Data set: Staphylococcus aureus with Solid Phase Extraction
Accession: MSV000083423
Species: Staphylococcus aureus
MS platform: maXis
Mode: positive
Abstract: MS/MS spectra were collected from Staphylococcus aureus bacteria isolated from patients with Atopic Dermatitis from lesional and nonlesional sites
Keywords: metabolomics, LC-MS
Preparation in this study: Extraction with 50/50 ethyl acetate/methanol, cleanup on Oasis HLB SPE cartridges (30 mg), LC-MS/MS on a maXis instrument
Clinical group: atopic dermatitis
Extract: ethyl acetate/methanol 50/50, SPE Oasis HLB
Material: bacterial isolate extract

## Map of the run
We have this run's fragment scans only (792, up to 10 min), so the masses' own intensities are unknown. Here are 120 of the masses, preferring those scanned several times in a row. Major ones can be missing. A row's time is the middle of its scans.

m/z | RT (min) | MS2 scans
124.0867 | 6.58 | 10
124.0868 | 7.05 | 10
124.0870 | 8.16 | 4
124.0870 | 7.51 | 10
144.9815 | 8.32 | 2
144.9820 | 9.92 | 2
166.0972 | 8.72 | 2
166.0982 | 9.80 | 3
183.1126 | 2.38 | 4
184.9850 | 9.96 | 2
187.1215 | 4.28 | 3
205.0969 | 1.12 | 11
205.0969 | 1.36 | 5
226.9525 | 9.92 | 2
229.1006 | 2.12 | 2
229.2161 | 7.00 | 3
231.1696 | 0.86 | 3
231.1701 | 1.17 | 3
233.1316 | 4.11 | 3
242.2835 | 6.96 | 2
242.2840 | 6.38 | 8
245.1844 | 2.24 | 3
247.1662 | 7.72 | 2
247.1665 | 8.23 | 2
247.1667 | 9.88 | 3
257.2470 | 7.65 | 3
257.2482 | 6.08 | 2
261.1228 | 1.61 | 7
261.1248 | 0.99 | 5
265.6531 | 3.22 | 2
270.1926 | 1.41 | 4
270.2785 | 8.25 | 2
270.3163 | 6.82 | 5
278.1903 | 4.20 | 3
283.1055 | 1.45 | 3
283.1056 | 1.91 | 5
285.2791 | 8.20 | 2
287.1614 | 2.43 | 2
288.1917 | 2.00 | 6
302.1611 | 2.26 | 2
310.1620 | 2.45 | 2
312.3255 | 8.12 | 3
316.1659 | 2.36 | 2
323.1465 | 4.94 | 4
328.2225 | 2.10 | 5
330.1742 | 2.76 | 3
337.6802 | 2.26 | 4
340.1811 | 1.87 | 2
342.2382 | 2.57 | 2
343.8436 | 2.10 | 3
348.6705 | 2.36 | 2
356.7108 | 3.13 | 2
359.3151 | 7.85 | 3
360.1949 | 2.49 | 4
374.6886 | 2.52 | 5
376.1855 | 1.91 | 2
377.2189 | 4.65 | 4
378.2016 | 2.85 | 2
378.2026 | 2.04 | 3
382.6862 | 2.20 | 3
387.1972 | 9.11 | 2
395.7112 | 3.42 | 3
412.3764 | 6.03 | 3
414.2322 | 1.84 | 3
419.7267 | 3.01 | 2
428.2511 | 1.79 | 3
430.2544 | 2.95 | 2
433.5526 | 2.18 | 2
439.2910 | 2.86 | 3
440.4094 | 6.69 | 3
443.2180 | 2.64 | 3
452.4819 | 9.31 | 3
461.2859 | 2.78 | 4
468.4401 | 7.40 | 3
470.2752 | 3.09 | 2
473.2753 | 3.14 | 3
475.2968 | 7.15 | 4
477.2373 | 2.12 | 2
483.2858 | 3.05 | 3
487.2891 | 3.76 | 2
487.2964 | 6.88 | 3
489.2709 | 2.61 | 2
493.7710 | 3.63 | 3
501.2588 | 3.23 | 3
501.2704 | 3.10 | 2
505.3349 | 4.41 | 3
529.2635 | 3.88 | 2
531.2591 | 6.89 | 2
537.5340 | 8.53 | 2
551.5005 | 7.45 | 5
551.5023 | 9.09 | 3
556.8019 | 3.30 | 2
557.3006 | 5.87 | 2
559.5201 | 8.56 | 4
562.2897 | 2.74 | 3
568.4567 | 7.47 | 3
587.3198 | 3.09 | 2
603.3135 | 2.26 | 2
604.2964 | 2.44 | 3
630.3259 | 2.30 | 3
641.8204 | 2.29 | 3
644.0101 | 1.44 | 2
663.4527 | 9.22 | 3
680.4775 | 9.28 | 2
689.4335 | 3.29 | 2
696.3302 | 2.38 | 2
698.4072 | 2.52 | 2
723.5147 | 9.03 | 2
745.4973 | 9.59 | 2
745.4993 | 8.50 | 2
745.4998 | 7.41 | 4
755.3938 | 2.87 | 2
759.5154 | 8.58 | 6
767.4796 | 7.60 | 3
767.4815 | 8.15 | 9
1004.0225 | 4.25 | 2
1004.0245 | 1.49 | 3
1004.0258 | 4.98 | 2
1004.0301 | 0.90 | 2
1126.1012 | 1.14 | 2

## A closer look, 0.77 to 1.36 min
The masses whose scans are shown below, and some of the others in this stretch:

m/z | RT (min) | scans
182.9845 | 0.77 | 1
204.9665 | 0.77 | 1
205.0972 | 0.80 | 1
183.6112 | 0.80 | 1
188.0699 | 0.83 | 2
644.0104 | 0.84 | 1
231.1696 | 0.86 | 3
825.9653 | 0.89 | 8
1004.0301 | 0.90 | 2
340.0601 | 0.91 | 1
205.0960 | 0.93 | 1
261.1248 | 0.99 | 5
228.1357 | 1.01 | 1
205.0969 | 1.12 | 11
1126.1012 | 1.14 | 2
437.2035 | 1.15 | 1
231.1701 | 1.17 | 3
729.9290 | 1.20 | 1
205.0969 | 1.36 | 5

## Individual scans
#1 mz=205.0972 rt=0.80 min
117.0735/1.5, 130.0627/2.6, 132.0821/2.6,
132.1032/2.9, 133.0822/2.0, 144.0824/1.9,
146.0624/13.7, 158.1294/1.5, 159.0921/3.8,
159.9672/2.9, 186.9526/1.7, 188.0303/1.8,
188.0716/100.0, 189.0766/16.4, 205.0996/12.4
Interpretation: Likely Tryptophan, NC(Cc1c[nH]c2ccccc12)C(=O)O (C11H12N2O2, [M+H]+). Likely class: Indoles and derivatives.
Peak assignments:
  188.0716: C11H10NO2+
Ranked candidates for C11H12N2O2 [M+H]+:
  Tryptophan, NC(Cc1c[nH]c2ccccc12)C(=O)O 0.82
  not listed 0.18

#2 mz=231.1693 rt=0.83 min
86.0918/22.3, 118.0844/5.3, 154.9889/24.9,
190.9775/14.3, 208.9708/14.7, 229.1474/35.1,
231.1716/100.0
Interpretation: Composition C11H23N2O3+; not identified further. A better scan would help confirm this.

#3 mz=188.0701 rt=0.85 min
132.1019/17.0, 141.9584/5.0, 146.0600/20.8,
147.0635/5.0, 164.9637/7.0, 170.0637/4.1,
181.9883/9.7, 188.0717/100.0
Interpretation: Elutes with scan 1, and together they fit one molecule, C11H12N2O2, as [M+H]+ there and [M+H-NH3]+ here. That would make the ion C11H10NO2+.

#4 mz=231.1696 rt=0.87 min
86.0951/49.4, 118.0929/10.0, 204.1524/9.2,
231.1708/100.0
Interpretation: Ion formula probably C11H23N2O3+. Likely class: Carboxylic acids and derivatives.
Peak assignments:
  86.0951: C5H12N+
  231.1708: C11H23N2O3+ (precursor)

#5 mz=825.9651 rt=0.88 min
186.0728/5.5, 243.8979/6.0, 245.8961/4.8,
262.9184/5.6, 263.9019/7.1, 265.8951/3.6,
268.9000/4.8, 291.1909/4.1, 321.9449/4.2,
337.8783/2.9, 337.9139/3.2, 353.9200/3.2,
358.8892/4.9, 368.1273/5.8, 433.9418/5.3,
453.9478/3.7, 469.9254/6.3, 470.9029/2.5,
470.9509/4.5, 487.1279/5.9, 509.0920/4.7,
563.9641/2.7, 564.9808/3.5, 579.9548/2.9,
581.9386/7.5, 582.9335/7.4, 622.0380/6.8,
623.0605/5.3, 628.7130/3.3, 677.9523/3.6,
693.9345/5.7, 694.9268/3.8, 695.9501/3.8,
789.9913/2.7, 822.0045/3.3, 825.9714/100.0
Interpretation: Losses from the precursor: HCl to 789.9913.

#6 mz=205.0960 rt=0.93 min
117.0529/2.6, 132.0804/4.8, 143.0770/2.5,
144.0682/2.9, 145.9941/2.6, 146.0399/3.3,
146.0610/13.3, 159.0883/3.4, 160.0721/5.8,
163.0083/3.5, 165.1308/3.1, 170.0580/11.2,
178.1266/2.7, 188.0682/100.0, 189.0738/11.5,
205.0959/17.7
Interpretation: Likely Tryptophan, NC(Cc1c[nH]c2ccccc12)C(=O)O (C11H12N2O2, [M+H]+). Likely class: Indoles and derivatives.
Peak assignments:
  132.0804: C9H10N+ (*Cc1c[nH]c2ccccc12)
  146.0610: C9H8NO+
  170.0580: C11H8NO+
  188.0682: C11H10NO2+
  205.0959: C11H13N2O2+ (precursor)
Ranked candidates for C11H12N2O2 [M+H]+:
  Tryptophan, NC(Cc1c[nH]c2ccccc12)C(=O)O 0.80
  not listed 0.20

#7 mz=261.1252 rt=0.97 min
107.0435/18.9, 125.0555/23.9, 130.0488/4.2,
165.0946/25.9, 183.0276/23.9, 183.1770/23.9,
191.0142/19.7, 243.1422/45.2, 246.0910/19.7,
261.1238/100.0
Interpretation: Ion formula probably C14H17N2O3+. A better scan would help confirm this. Much of the strong signal is not assigned to this ion.

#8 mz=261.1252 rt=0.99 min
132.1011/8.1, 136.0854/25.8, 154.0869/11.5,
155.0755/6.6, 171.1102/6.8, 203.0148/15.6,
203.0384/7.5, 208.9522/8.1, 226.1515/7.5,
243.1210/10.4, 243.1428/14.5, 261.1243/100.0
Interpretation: Ion formula probably C14H17N2O3+. A better scan would help confirm this.

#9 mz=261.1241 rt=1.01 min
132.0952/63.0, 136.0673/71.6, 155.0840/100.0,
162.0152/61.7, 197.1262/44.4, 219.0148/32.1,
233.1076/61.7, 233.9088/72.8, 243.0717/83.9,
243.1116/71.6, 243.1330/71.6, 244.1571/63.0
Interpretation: Ion formula probably C14H17N2O3+. A better scan would help confirm this.

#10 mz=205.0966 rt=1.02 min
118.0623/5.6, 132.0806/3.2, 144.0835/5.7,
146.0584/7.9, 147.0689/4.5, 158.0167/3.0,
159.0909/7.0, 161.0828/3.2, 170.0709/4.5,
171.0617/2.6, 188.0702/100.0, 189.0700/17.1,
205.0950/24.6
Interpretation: Likely Tryptophan, NC(Cc1c[nH]c2ccccc12)C(=O)O (C11H12N2O2, [M+H]+). Likely class: Indoles and derivatives.
Peak assignments:
  146.0584: C9H8NO+
  159.0909: C10H11N2+ tryptophan immonium
  188.0702: C11H10NO2+
  205.0950: C11H13N2O2+ (precursor)
Ranked candidates for C11H12N2O2 [M+H]+:
  Tryptophan, NC(Cc1c[nH]c2ccccc12)C(=O)O 0.82
  not listed 0.18

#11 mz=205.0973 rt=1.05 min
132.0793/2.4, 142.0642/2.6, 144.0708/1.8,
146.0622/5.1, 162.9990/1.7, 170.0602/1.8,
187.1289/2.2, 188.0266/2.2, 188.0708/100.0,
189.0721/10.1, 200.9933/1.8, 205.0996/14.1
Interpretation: Likely Tryptophan, NC(Cc1c[nH]c2ccccc12)C(=O)O (C11H12N2O2, [M+H]+). Likely class: Indoles and derivatives.
Peak assignments:
  188.0708: C11H10NO2+
Ranked candidates for C11H12N2O2 [M+H]+:
  Tryptophan, NC(Cc1c[nH]c2ccccc12)C(=O)O 0.77
  not listed 0.23

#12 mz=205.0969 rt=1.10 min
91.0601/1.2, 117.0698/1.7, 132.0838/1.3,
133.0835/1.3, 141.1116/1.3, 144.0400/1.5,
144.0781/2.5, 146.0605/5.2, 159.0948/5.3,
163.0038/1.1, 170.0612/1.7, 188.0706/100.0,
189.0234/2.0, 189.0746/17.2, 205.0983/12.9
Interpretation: Likely formula C11H12N2O2 ([M+H]+, ion C11H13N2O2+). A better scan would help confirm this.
Peak assignments:
  146.0605: C9H8NO+
  188.0706: C11H10NO2+
  205.0983: C11H13N2O2+ (precursor)
Ranked candidates for C11H12N2O2 [M+H]+:
  Tryptophan, NC(Cc1c[nH]c2ccccc12)C(=O)O 0.37
  2-(1H-indol-3-ylmethylamino)acetic acid, O=C(O)CNCc1c[nH]c2ccccc12 0.18
  not listed 0.45

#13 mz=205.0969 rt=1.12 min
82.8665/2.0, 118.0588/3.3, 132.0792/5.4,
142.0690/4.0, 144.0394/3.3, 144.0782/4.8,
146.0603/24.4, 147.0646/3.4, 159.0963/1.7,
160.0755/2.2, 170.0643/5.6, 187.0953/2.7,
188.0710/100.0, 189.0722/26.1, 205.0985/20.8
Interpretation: Likely Tryptophan, NC(Cc1c[nH]c2ccccc12)C(=O)O (C11H12N2O2, [M+H]+). Likely class: Indoles and derivatives. A better scan would help confirm this.
Peak assignments:
  132.0792: C9H10N+ (*Cc1c[nH]c2ccccc12)
  146.0603: C9H8NO+
  188.0710: C11H10NO2+
  205.0985: C11H13N2O2+ (precursor)
Ranked candidates for C11H12N2O2 [M+H]+:
  Tryptophan, NC(Cc1c[nH]c2ccccc12)C(=O)O 0.72
  not listed 0.28

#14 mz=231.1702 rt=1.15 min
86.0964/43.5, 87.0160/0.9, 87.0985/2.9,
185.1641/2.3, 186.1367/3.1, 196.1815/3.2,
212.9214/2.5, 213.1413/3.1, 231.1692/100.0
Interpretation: Likely formula C11H22N2O3 ([M+H]+, ion C11H23N2O3+). Likely class: Carboxylic acids and derivatives.
Peak assignments:
  86.0964: C5H12N+
  185.1641: C10H21N2O+
  231.1692: C11H23N2O3+ (precursor)
Ranked candidates for C11H22N2O3 [M+H]+:
  CCCCNCC(=O)NC(C(=O)O)C(C)C 0.06
  Leucylvaline, CC(C)CC(N)C(=O)NC(C(=O)O)C(C)C 0.04
  not listed 0.90

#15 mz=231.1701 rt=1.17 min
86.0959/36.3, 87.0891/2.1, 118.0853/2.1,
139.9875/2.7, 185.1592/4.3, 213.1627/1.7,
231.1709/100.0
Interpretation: [M+H]+ of C11H22N2O3; a weak lead is H-Ile-Val-OH, CCC(C)C(N)C(=O)NC(C(=O)O)C(C)C or something close to it. Likely class: Carboxylic acids and derivatives.
Peak assignments:
  86.0959: C5H12N+
  118.0853: C5H12NO2+
  231.1709: C11H23N2O3+ (precursor)

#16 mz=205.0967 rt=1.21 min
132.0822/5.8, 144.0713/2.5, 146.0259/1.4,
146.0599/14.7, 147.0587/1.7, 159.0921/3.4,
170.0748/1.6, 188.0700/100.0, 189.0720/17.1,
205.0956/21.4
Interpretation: Likely Tryptophan, NC(Cc1c[nH]c2ccccc12)C(=O)O (C11H12N2O2, [M+H]+). Likely class: Indoles and derivatives.
Peak assignments:
  146.0599: C9H8NO+
  188.0700: C11H10NO2+
  205.0956: C11H13N2O2+ (precursor)
Ranked candidates for C11H12N2O2 [M+H]+:
  Tryptophan, NC(Cc1c[nH]c2ccccc12)C(=O)O 0.82
  not listed 0.18

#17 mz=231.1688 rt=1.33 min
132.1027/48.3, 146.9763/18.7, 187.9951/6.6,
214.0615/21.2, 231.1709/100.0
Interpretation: Likely formula C11H22N2O3 ([M+H]+, ion C11H23N2O3+). Likely class: Carboxylic acids and derivatives. A better scan would help confirm this.
Peak assignments:
  132.1027: C6H14NO2+
  231.1709: C11H23N2O3+ (precursor)
Ranked candidates for C11H22N2O3 [M+H]+:
  CCCCNCC(=O)NC(C(=O)O)C(C)C 0.27
  Leucylvaline, CC(C)CC(N)C(=O)NC(C(=O)O)C(C)C 0.10
  H-Ile-Val-OH, CCC(C)C(N)C(=O)NC(C(=O)O)C(C)C 0.06
  Valylleucine, CC(C)CC(NC(=O)C(N)C(C)C)C(=O)O 0.03
  not listed 0.54

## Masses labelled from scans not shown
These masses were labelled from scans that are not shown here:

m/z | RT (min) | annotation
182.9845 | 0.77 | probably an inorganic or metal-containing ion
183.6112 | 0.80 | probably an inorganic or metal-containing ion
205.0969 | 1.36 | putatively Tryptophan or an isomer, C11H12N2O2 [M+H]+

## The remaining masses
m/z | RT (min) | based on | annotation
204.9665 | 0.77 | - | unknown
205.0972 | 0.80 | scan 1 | likely Tryptophan, C11H12N2O2 [M+H]+
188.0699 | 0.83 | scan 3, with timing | probably [M+H-NH3]+ of the molecule that gives 205.0972 (likely Tryptophan)
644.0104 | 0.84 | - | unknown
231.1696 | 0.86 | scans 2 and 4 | probably C11H23N2O3+
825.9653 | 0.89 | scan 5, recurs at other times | unknown (perhaps background, or a peak's tail)
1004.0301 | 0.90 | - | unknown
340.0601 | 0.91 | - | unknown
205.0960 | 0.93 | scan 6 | likely Tryptophan, C11H12N2O2 [M+H]+
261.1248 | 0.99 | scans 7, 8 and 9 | tentatively C14H17N2O3+ (the spectrum may be mixed)
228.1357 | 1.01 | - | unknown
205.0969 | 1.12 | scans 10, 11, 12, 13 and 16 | likely Tryptophan, C11H12N2O2 [M+H]+
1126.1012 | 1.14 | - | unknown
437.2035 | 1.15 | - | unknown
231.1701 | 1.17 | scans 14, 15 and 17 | tentatively H-Ile-Val-OH or an isomer, C11H22N2O3 [M+H]+
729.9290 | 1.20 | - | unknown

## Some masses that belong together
- At 0.80 min, 2 masses probably come from one molecule, likely Tryptophan (C11H12N2O2): 205.0972 [M+H]+ and 188.0699 [M+H-NH3]+.